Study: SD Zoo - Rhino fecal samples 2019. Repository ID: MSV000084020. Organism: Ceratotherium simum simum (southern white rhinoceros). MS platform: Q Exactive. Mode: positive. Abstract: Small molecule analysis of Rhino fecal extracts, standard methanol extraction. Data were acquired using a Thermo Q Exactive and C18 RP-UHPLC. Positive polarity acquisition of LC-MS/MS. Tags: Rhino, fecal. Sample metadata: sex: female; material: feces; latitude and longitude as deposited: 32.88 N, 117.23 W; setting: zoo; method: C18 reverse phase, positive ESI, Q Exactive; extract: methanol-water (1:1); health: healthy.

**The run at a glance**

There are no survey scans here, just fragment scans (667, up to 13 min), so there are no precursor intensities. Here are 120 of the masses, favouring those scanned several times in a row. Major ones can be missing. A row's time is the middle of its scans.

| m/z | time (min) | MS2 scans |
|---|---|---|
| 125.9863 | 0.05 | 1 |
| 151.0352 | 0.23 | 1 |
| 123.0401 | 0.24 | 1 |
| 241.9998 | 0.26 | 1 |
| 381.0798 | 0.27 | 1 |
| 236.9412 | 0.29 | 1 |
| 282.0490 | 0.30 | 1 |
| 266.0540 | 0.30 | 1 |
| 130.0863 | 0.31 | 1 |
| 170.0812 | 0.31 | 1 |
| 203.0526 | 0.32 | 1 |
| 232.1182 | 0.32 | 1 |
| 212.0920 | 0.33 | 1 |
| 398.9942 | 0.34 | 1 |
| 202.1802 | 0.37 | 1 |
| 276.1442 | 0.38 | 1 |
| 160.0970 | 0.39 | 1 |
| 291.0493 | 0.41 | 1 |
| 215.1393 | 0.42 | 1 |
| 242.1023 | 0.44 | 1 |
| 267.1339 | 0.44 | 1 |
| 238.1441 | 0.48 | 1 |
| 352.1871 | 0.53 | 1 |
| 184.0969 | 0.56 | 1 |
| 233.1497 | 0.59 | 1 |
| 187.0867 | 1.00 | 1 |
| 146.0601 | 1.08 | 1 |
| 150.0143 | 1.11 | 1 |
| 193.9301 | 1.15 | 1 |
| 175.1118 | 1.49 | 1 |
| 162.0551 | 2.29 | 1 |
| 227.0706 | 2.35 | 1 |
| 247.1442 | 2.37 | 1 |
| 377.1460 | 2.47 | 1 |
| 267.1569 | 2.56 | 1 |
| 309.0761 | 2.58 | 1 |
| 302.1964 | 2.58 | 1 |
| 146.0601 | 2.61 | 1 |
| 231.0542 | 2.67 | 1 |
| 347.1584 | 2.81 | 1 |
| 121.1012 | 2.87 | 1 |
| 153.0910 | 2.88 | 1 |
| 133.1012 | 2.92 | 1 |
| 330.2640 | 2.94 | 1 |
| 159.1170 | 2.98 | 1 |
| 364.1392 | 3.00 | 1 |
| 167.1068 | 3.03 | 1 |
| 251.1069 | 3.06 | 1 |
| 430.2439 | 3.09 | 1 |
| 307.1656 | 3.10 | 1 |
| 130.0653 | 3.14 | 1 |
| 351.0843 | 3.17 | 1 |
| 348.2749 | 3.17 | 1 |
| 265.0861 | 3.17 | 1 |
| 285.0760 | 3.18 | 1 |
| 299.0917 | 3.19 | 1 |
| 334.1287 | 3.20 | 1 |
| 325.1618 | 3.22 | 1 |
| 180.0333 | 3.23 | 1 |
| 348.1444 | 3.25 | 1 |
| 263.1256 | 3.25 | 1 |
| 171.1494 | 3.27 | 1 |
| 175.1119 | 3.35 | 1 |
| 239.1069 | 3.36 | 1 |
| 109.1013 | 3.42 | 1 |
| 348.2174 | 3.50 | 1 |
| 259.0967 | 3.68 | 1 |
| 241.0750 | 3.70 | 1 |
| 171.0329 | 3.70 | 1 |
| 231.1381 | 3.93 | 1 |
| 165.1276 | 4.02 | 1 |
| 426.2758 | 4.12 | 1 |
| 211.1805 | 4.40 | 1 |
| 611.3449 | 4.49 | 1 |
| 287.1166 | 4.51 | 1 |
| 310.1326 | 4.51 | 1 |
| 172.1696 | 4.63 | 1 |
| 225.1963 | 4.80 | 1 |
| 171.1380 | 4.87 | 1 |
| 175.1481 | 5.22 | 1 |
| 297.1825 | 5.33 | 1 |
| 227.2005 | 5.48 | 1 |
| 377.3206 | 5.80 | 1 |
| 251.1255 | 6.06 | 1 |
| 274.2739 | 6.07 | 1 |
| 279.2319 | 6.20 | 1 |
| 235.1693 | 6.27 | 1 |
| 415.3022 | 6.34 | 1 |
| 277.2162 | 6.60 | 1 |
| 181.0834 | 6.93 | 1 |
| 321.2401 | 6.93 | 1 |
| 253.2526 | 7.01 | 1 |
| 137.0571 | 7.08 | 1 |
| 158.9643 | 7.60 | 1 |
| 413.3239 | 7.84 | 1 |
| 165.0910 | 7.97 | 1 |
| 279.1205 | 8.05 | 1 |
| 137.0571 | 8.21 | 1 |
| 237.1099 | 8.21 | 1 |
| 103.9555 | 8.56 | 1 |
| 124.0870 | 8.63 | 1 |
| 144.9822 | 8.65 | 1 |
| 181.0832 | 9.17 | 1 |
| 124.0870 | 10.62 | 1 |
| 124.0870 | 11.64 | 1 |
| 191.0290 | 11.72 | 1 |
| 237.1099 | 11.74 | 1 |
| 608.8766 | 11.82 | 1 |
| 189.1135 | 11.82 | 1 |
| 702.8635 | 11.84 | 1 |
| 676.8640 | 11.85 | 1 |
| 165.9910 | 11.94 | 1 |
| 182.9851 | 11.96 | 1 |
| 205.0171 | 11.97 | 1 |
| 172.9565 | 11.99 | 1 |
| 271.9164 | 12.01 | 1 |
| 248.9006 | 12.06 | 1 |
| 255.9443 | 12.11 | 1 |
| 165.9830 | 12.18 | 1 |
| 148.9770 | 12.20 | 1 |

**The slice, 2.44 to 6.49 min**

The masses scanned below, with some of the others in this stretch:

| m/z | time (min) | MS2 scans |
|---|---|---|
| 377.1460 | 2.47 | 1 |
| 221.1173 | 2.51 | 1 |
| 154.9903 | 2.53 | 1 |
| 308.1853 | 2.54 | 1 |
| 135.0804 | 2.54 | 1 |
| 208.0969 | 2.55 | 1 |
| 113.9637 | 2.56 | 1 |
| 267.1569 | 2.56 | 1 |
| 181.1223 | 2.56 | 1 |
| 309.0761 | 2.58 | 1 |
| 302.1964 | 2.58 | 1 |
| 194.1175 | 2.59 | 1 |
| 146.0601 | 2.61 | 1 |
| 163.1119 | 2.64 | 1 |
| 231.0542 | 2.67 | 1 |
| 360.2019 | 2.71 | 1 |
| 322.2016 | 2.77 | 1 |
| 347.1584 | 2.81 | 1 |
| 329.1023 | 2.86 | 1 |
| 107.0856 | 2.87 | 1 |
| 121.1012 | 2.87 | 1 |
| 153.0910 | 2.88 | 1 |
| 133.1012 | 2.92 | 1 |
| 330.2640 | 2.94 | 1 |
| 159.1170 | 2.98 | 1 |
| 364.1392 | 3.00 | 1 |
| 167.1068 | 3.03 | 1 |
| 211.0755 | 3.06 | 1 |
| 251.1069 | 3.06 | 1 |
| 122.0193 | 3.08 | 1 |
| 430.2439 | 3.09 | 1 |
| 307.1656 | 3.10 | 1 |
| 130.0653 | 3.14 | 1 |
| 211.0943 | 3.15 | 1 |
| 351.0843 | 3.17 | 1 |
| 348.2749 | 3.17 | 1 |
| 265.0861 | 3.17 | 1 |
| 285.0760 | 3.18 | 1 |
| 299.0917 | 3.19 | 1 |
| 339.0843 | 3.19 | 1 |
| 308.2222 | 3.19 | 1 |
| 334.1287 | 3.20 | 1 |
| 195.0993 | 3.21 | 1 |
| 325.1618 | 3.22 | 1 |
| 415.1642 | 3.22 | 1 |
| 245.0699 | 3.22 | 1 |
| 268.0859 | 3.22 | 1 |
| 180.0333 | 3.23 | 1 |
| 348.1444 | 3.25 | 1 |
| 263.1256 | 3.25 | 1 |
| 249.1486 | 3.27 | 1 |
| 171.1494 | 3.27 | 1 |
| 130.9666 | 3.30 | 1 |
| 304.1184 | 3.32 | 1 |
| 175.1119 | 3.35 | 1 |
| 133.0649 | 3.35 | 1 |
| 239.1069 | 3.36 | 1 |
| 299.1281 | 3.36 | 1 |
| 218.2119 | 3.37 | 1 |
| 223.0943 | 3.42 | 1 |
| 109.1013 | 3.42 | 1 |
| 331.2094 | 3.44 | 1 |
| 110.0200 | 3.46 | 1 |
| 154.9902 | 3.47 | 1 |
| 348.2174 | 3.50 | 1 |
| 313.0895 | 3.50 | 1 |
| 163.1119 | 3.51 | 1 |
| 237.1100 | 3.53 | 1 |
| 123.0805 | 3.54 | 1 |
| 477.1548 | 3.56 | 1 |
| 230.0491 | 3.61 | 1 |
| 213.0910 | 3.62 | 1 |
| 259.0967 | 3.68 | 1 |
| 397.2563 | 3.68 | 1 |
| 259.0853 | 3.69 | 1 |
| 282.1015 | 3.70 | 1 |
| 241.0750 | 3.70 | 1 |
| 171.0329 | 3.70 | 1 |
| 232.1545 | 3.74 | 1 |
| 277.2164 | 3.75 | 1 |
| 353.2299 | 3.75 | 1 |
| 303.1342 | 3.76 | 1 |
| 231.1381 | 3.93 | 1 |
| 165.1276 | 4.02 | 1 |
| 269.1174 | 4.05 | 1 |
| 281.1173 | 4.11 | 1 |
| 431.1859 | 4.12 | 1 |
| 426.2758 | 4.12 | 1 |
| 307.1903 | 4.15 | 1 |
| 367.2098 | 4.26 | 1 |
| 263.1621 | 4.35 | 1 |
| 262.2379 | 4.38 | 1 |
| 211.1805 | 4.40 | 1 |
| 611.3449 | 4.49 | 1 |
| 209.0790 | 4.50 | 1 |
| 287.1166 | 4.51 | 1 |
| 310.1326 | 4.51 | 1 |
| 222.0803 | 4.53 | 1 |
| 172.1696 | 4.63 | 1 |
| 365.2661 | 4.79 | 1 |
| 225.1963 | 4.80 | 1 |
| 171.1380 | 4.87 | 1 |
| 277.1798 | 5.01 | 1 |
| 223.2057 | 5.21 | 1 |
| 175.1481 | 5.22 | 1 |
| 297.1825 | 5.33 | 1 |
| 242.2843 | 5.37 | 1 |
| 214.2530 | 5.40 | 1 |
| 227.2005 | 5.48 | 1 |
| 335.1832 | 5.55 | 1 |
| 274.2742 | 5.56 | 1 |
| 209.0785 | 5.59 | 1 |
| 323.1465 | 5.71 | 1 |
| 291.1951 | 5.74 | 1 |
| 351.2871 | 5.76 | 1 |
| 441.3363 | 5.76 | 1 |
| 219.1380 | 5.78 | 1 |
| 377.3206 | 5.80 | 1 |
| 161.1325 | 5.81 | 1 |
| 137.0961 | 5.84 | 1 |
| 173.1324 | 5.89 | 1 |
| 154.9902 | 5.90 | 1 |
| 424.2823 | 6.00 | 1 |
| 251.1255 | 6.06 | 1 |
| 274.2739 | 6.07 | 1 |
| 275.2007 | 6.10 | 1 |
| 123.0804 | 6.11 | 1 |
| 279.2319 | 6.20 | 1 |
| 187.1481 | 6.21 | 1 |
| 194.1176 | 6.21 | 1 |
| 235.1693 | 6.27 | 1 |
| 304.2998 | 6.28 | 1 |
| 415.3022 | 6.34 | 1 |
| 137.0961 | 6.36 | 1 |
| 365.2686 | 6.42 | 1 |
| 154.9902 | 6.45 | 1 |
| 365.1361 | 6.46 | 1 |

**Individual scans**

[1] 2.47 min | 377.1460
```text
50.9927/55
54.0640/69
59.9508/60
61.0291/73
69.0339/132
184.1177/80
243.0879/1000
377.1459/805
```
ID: Tentatively Riboflavin, Cc1cc2nc3c(=O)[nH]c(=O)nc-3n(CC(O)C(O)C(O)CO)c2cc1C (C17H20N4O6, [M+H]+). Class: Pteridines and derivatives.
Ranked candidates for C17H20N4O6 [M+H]+: Riboflavin, Cc1cc2nc3c(=O)[nH]c(=O)nc-3n(CC(O)C(O)C(O)CO)c2cc1C (0.62); Cc1ccc2c(nc3c(=O)[nH]c(=O)nc-3n2CC(O)C(O)C(O)CO)c1C (0.16); Cc1ccc2nc3c(=O)[nH]c(=O)nc-3n(CC(O)C(O)C(O)CO)c2c1C (0.04); other (0.18)

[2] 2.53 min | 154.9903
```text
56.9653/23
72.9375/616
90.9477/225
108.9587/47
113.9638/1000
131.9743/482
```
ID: Likely inorganic or metal-containing ion.

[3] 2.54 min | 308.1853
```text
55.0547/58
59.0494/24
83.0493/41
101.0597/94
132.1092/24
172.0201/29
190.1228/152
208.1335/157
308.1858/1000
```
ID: Best ion formula, uncertain: C17H26NO4+.

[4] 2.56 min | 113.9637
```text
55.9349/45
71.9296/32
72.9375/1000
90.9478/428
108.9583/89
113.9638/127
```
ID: Probably not a sample metabolite as such: iron adduct ion, FeC2H4NO+.

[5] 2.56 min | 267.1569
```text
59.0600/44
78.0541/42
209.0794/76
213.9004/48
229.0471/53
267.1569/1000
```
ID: Best ion formula, uncertain: C13H24NaO4+. A better scan would help confirm this.

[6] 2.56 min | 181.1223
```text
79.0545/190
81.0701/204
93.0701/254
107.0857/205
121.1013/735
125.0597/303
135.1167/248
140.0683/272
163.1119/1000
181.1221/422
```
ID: Likely formula C11H16O2 ([M+H]+, ion C11H17O2+).
Ranked candidates for C11H16O2 [M+H]+: Dihydroactinidiolide, CC1(C)CCCC2(C)OC(=O)C=C12 (0.30); 4-(4-methylpent-3-enyl)-2,3-dihydropyran-6-one, CC(C)=CCCC1=CC(=O)OCC1 (0.05); other (0.65)

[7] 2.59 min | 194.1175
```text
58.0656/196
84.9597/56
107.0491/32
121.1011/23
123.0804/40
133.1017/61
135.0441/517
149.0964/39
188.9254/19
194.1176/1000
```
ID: Tentatively (4-carboxyphenyl)methyl-trimethylazanium, C[N+](C)(C)Cc1ccc(C(=O)O)cc1 (C11H16NO2, [M]+).
Ranked candidates for C11H16NO2 [M]+: (4-carboxyphenyl)methyl-trimethylazanium, C[N+](C)(C)Cc1ccc(C(=O)O)cc1 (0.55); (3-carboxyphenyl)methyl-trimethylazanium, C[N+](C)(C)Cc1cccc(C(=O)O)c1 (0.06); other (0.39)

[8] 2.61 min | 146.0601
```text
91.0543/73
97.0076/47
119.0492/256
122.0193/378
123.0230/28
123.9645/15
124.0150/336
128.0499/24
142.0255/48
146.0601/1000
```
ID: Ion formula C9H8NO+; adduct and structure open.

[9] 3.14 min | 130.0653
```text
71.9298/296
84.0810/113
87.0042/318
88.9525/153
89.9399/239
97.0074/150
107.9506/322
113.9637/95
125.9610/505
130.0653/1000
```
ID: Best ion formula, uncertain: C9H8N+. Much of the strong signal is not assigned to this ion.

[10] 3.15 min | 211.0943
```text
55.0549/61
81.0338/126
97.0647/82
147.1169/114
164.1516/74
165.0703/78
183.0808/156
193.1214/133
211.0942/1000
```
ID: Ion formula C9H16NaO4+; adduct and structure open. A better scan would help confirm this.

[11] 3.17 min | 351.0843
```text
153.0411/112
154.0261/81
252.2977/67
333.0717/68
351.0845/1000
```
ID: Best ion formula, uncertain: C18H16NaO6+. A better scan would help confirm this.

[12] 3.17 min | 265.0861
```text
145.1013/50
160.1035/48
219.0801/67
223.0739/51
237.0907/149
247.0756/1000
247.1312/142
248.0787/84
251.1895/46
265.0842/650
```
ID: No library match. Tentative formulas, best first: C17H13O3+, score 0.93. Neutral losses: H2O to 247.0756, CO to 237.0907.

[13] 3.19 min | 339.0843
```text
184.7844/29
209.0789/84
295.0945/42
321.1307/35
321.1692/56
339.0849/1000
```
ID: Best ion formula, uncertain: C17H16NaO6+. A better scan would help confirm this.

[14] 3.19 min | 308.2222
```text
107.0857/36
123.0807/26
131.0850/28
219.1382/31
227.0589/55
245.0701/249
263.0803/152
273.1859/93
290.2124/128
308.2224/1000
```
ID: Best ion formula, uncertain: C18H30NO3+.

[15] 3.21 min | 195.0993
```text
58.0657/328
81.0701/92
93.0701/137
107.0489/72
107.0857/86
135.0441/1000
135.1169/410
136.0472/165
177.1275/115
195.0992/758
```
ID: Best ion formula, uncertain: C9H16NaO3+. The call may need more than this one scan.

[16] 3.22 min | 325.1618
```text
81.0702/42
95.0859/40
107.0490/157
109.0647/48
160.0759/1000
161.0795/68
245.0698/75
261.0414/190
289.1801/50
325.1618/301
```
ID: Best ion formula, uncertain: C15H26NaO6+. A better scan would help confirm this. Much of the strong signal is not assigned to this ion.

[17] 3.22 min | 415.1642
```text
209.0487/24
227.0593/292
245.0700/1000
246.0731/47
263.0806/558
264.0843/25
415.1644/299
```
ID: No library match. Tentative formulas, best first: C16H33O8P2+, score 0.55. Top candidate: [M+H]+ of C16H32O8P2.

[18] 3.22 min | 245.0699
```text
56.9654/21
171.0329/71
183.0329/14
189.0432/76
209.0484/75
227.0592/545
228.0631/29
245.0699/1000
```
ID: Likely metal adduct ion.

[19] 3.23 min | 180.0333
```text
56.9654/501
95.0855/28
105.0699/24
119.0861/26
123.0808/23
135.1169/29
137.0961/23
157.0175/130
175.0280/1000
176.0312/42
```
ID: Probably not a sample metabolite as such: calcium adduct ion, CaC7H10NO2+.

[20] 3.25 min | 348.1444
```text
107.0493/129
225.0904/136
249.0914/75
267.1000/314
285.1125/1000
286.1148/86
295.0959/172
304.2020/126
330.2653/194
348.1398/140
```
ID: Best ion formula, uncertain: C18H22NO6+. A better scan would help confirm this.

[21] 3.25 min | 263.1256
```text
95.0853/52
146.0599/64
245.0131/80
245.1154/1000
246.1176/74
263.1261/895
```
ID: Best ion formula, uncertain: C13H20NaO4+.

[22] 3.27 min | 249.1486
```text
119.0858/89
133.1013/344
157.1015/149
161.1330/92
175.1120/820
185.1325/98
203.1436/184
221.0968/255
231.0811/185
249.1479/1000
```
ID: Likely formula C15H20O3 ([M+H]+, ion C15H21O3+).
Ranked candidates for C15H20O3 [M+H]+: Terrecyclic Acid, C=C1C(=O)CC2C3CCC(C(=O)O)C12CC3(C)C (0.10); CC1=C2CC3OC3(C)C2CC2C(C1)OC(=O)C2C (0.07); other (0.83)

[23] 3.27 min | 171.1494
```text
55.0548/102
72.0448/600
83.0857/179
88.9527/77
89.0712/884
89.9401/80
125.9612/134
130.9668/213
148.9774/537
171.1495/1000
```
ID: Tentatively 3-Cyclohexyl-1,1-dimethylurea, CN(C)C(=O)NC1CCCCC1 (C9H18N2O, [M+H]+).
Ranked candidates for C9H18N2O [M+H]+: 3-Cyclohexyl-1,1-dimethylurea, CN(C)C(=O)NC1CCCCC1 (0.59); other (0.41)

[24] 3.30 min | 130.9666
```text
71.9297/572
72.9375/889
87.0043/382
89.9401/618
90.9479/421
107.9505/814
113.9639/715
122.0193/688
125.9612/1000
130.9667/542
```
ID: Probably not a sample metabolite as such: iron adduct ion, FeC2H5NO2+.

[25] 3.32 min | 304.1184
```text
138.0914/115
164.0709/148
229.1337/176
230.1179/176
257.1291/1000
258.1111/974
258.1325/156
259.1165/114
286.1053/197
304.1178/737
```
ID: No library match. Formula: undetermined. Neutral losses: C2H2O3 to 230.1179. Low-mass fragments fit 138.0914 C8H12NO+.

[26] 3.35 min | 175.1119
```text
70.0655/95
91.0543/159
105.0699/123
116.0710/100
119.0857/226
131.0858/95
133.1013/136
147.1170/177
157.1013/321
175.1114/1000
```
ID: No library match. Formula: undetermined. Neutral losses: H2O to 157.1013, CO to 147.1170, C2H2O to 133.1013. Low-mass fragments fit 157.1013 C12H13+, 147.1170 C11H15+, 133.1013 C10H13+, 119.0857 C9H11+, 91.0543 C7H7+.

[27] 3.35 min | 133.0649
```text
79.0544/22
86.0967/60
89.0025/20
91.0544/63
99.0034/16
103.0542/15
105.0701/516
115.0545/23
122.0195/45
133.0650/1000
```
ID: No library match. Formula: undetermined. Neutral losses: CO to 105.0701, C2H2O to 91.0544. Low-mass fragments fit 105.0701 C8H9+, 91.0544 C7H7+, 86.0967 C5H12N+.

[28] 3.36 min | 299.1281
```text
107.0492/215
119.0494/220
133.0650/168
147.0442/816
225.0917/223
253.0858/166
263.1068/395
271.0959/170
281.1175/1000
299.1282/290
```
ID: Likely Enterolactone, O=C1OCC(Cc2cccc(O)c2)C1Cc1cccc(O)c1 (C18H18O4, [M+H]+).
Ranked candidates for C18H18O4 [M+H]+: Enterolactone, O=C1OCC(Cc2cccc(O)c2)C1Cc1cccc(O)c1 (0.74); other (0.26)

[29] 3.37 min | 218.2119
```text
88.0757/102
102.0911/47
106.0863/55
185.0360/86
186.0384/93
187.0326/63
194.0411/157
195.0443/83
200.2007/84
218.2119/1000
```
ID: Ion formula C12H28NO2+; adduct and structure open.

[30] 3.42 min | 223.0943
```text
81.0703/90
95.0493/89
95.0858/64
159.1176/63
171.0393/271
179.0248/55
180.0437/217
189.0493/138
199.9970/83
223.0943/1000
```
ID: Best ion formula, uncertain: C10H16NaO4+.

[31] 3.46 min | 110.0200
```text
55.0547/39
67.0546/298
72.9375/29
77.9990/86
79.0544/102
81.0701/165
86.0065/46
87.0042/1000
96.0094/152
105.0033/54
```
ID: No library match. Formula: undetermined.

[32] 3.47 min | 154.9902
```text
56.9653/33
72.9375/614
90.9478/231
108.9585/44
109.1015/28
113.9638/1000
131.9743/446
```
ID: Likely inorganic or metal-containing ion.

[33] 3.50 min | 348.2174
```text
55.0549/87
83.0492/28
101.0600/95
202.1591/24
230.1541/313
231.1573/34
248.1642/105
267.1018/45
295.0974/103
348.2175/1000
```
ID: Best ion formula, uncertain: C20H30NO4+.
Ranked candidates for C20H30NO4 [M]+: O=C(O)CCCCCCCC=Cc1cccc[n+]1CCCCC(=O)O (in silico) (0.13); O=C(O)CCCCCCCC=Cc1ccc[n+](CCCCC(=O)O)c1 (in silico) (0.04); other (0.83)

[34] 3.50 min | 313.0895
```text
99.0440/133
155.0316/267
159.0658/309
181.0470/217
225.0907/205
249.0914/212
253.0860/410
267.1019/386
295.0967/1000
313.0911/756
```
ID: Likely formula C12H18O8 ([M+Na]+, ion C12H18NaO8+). Much of the strong signal is not assigned to this ion.

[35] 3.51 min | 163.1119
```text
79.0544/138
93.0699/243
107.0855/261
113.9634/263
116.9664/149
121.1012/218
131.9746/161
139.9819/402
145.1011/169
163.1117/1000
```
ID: Ion formula C11H15O+; adduct and structure open.

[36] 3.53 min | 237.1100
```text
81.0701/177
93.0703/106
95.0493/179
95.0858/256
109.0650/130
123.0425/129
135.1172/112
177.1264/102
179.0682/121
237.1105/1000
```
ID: Best ion formula, uncertain: C11H18NaO4+. The call may need more than this one scan.

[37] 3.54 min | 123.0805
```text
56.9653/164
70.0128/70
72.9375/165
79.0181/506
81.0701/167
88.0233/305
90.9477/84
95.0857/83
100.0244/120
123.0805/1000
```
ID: Likely formula C8H10O ([M+H]+, ion C8H11O+).

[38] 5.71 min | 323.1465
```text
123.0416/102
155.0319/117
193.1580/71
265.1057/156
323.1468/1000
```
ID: Best ion formula, uncertain: C15H24NaO6+.

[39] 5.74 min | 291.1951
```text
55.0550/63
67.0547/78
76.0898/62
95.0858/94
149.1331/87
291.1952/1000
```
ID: Best ion formula, uncertain: C18H27O3+.
Ranked candidates for C18H26O3 [M+H]+: C=C(C)C(=C)OCC(=O)OC1(C)C2CC3CC(C2)CC1C3 (0.12); other (0.88)

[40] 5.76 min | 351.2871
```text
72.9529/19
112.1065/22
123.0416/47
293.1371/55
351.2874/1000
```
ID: Best ion formula, uncertain: C20H40NaO3+.

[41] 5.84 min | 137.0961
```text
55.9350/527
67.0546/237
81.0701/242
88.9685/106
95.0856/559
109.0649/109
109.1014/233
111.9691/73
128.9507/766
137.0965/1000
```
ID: Ion formula C9H13O+; adduct and structure open.

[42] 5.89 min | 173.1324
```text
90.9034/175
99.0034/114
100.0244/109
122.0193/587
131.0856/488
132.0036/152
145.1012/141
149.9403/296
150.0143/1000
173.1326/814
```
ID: Ion formula C13H17+; adduct and structure open. A better scan would help confirm this. Much of the strong signal is not assigned to this ion.

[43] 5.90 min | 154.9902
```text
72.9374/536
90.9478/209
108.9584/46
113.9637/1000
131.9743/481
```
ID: Likely inorganic or metal-containing ion.

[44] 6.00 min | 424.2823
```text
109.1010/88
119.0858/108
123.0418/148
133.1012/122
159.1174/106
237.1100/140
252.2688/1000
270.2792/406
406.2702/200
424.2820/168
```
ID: Best ion formula, uncertain: C20H43NO6P+.

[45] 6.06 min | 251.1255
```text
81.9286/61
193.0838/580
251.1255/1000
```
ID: Ion formula C12H20NaO4+; adduct and structure open. A better scan would help confirm this.

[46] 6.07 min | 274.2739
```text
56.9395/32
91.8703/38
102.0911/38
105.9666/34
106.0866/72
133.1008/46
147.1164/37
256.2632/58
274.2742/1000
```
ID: Ion formula C16H36NO2+; adduct and structure open.

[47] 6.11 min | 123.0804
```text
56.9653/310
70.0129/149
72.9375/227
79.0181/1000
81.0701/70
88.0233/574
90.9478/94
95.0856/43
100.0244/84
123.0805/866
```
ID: Likely formula C8H10O ([M+H]+, ion C8H11O+).

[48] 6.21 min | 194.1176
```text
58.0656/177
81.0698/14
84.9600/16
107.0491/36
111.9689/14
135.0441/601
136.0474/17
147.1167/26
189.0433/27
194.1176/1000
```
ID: Tentatively (4-carboxyphenyl)methyl-trimethylazanium, C[N+](C)(C)Cc1ccc(C(=O)O)cc1 (C11H16NO2, [M]+).
Ranked candidates for C11H16NO2 [M]+: (4-carboxyphenyl)methyl-trimethylazanium, C[N+](C)(C)Cc1ccc(C(=O)O)cc1 (0.58); (3-carboxyphenyl)methyl-trimethylazanium, C[N+](C)(C)Cc1cccc(C(=O)O)c1 (0.06); other (0.36)

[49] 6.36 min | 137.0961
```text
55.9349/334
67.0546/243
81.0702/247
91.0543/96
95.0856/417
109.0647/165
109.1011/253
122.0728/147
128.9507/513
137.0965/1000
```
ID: Ion formula C9H13O+; adduct and structure open.

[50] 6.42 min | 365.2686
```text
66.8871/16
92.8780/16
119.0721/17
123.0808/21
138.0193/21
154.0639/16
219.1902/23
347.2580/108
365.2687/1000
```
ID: Best ion formula, uncertain: C22H37O4+.
Ranked candidates for C22H36O4 [M+H]+: 2,4-dihydroxy-6-pentadecylbenzoic acid, CCCCCCCCCCCCCCCc1cc(O)cc(O)c1C(=O)O (0.11); other (0.89)

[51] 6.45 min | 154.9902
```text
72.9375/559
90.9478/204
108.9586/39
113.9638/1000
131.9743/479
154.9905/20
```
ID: Likely inorganic or metal-containing ion.

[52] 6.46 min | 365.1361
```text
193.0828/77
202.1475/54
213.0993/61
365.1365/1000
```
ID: Best ion formula, uncertain: C20H22NaO5+. A better scan would help confirm this.

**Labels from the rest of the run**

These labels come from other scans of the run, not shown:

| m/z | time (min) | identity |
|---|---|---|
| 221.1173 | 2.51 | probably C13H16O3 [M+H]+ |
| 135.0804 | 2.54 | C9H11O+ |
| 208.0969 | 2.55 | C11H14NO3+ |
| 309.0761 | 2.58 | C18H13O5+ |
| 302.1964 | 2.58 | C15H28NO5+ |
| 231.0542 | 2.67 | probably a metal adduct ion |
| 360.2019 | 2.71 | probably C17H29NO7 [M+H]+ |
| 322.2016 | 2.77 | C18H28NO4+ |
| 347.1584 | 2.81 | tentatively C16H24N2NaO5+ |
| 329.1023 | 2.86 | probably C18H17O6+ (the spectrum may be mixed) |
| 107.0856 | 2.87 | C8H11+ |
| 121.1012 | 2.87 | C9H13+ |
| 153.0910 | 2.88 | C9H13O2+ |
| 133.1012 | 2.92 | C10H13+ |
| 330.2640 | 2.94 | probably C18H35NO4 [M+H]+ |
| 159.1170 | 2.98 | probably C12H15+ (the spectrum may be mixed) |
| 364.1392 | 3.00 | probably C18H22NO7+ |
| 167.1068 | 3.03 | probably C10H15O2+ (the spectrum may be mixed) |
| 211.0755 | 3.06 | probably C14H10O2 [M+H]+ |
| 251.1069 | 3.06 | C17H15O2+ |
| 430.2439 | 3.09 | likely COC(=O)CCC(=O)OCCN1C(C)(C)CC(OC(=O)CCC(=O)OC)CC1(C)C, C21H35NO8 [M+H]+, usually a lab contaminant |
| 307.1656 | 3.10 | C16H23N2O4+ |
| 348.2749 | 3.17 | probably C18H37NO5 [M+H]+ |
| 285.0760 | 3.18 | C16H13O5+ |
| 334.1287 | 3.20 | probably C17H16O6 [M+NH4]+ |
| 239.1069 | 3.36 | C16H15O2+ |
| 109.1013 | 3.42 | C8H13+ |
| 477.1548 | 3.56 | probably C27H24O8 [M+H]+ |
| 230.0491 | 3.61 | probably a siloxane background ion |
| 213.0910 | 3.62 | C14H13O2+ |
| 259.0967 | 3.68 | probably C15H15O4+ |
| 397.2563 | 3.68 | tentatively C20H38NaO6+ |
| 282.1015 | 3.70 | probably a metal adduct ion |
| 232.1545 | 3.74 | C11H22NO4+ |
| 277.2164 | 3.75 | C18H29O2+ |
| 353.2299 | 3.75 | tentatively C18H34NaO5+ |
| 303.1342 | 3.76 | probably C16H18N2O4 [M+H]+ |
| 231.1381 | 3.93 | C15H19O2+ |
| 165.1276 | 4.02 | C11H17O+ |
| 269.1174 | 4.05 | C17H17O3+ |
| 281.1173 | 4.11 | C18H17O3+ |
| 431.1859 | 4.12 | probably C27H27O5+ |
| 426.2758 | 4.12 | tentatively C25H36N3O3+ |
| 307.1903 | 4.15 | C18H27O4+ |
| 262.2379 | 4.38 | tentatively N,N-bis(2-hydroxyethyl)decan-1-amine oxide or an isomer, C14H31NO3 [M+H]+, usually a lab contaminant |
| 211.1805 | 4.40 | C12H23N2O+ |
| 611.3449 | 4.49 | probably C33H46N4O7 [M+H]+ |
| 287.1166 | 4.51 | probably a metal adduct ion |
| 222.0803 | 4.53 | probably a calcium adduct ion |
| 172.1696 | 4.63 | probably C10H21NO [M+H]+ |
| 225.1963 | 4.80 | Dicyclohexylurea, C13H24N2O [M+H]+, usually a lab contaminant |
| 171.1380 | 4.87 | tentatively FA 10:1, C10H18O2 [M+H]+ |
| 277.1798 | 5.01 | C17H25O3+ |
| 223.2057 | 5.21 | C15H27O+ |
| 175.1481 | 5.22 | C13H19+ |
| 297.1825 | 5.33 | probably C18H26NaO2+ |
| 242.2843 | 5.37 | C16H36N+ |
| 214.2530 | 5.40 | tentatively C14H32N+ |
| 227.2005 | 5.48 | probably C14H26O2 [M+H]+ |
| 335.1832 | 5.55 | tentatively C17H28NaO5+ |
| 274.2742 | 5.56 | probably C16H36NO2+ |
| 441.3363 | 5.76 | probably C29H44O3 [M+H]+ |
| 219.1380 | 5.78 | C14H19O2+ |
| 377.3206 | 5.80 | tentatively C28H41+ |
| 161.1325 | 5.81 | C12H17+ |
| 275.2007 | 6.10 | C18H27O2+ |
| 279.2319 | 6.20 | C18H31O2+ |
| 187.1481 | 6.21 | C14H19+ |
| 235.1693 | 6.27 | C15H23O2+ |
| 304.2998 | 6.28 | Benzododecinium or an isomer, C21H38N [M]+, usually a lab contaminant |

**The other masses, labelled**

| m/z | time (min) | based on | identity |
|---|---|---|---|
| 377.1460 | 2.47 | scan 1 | tentatively Riboflavin, C17H20N4O6 [M+H]+ |
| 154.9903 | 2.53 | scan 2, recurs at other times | probably an inorganic or metal-containing ion (perhaps background, or a peak's tail) |
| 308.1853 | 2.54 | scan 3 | tentatively C17H26NO4+ |
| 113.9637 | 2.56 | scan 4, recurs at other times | probably an iron adduct ion (perhaps background, or a peak's tail) |
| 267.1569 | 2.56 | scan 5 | tentatively C13H24NaO4+ |
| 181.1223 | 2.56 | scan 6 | probably C11H16O2 [M+H]+ |
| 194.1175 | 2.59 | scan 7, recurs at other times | tentatively (4-carboxyphenyl)methyl-trimethylazanium, C11H16NO2 [M]+, usually a lab contaminant (perhaps background, or a peak's tail) |
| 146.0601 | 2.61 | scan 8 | probably C9H8NO+ |
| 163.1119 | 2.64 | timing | probably [M+H-H2O]+ of the molecule that gives 181.1223 (C11H16O2) |
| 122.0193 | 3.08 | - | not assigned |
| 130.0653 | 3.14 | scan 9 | tentatively C9H8N+ (the spectrum may be mixed) |
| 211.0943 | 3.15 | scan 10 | probably C9H16NaO4+ |
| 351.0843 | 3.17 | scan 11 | tentatively C18H16NaO6+ |
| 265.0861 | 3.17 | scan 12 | not assigned |
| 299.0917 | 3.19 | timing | probably [M+H-H2O]+ of the molecule that gives 334.1287 (C17H16O6) |
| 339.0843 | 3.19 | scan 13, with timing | probably [M+Na]+ of the molecule that gives 334.1287 (C17H16O6) |
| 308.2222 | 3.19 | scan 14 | tentatively C18H30NO3+ |
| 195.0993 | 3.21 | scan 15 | tentatively C9H16NaO3+ |
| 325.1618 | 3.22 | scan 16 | tentatively C15H26NaO6+ (the spectrum may be mixed) |
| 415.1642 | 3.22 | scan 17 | not assigned |
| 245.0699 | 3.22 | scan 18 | probably a metal adduct ion |
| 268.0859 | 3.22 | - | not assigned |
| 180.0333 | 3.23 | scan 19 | probably a calcium adduct ion |
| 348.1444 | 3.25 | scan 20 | tentatively C18H22NO6+ |
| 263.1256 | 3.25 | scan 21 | tentatively C13H20NaO4+ |
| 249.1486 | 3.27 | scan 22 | probably C15H20O3 [M+H]+ |
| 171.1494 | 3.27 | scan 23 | tentatively 3-Cyclohexyl-1,1-dimethylurea, C9H18N2O [M+H]+ |
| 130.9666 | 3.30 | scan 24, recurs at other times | probably an iron adduct ion (perhaps background, or a peak's tail) |
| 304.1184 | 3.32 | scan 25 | not assigned |
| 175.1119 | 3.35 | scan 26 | not assigned |
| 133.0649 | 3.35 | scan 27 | not assigned |
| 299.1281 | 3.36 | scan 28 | likely Enterolactone, C18H18O4 [M+H]+ |
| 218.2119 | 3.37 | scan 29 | probably C12H28NO2+ |
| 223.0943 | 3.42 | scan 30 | tentatively C10H16NaO4+ |
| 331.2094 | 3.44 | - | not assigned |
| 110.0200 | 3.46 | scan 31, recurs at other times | not assigned (perhaps background, or a peak's tail) |
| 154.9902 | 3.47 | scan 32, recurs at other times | probably an inorganic or metal-containing ion (perhaps background, or a peak's tail) |
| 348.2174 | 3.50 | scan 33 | tentatively C20H30NO4+ |
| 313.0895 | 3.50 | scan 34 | probably C12H18O8 [M+Na]+ (the spectrum may be mixed) |
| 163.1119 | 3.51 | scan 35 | C11H15O+ |
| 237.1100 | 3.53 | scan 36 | tentatively C11H18NaO4+ |
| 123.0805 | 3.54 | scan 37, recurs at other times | probably C8H10O [M+H]+ (perhaps background, or a peak's tail) |
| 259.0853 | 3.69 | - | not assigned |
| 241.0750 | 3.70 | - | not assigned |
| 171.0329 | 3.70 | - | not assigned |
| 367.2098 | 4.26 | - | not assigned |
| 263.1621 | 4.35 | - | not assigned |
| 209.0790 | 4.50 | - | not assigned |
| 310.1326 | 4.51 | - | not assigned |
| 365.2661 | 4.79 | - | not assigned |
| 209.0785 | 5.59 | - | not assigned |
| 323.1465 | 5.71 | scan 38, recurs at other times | tentatively C15H24NaO6+ (perhaps background, or a peak's tail) |
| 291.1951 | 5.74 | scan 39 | tentatively C18H27O3+ |
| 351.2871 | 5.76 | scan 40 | tentatively C20H40NaO3+ |
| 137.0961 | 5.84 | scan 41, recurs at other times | probably C9H13O+ (perhaps background, or a peak's tail) |
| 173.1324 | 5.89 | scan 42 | probably C13H17+ (the spectrum may be mixed) |
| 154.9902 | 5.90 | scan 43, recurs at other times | probably an inorganic or metal-containing ion (perhaps background, or a peak's tail) |
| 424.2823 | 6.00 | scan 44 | tentatively C20H43NO6P+ |
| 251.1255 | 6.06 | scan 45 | probably C12H20NaO4+ |
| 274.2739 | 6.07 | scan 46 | probably C16H36NO2+ |
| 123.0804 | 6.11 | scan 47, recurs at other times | probably C8H10O [M+H]+ (perhaps background, or a peak's tail) |
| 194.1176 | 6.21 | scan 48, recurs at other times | tentatively (4-carboxyphenyl)methyl-trimethylazanium, C11H16NO2 [M]+, usually a lab contaminant (perhaps background, or a peak's tail) |
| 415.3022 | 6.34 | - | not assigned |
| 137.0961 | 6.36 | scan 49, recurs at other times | C9H13O+ (perhaps background, or a peak's tail) |
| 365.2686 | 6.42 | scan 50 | tentatively C22H37O4+ |
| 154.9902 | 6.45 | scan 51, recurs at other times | probably an inorganic or metal-containing ion (perhaps background, or a peak's tail) |
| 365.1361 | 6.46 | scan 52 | tentatively C20H22NaO5+ |

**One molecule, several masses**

- At 2.56 min, 2 masses probably come from one molecule, C11H16O2: 181.1223 [M+H]+ and 163.1119 [M+H-H2O]+.
- At 3.20 min, 3 masses probably come from one molecule, C17H16O6: 334.1287 [M+NH4]+, 339.0843 [M+Na]+ and 299.0917 [M+H-H2O]+.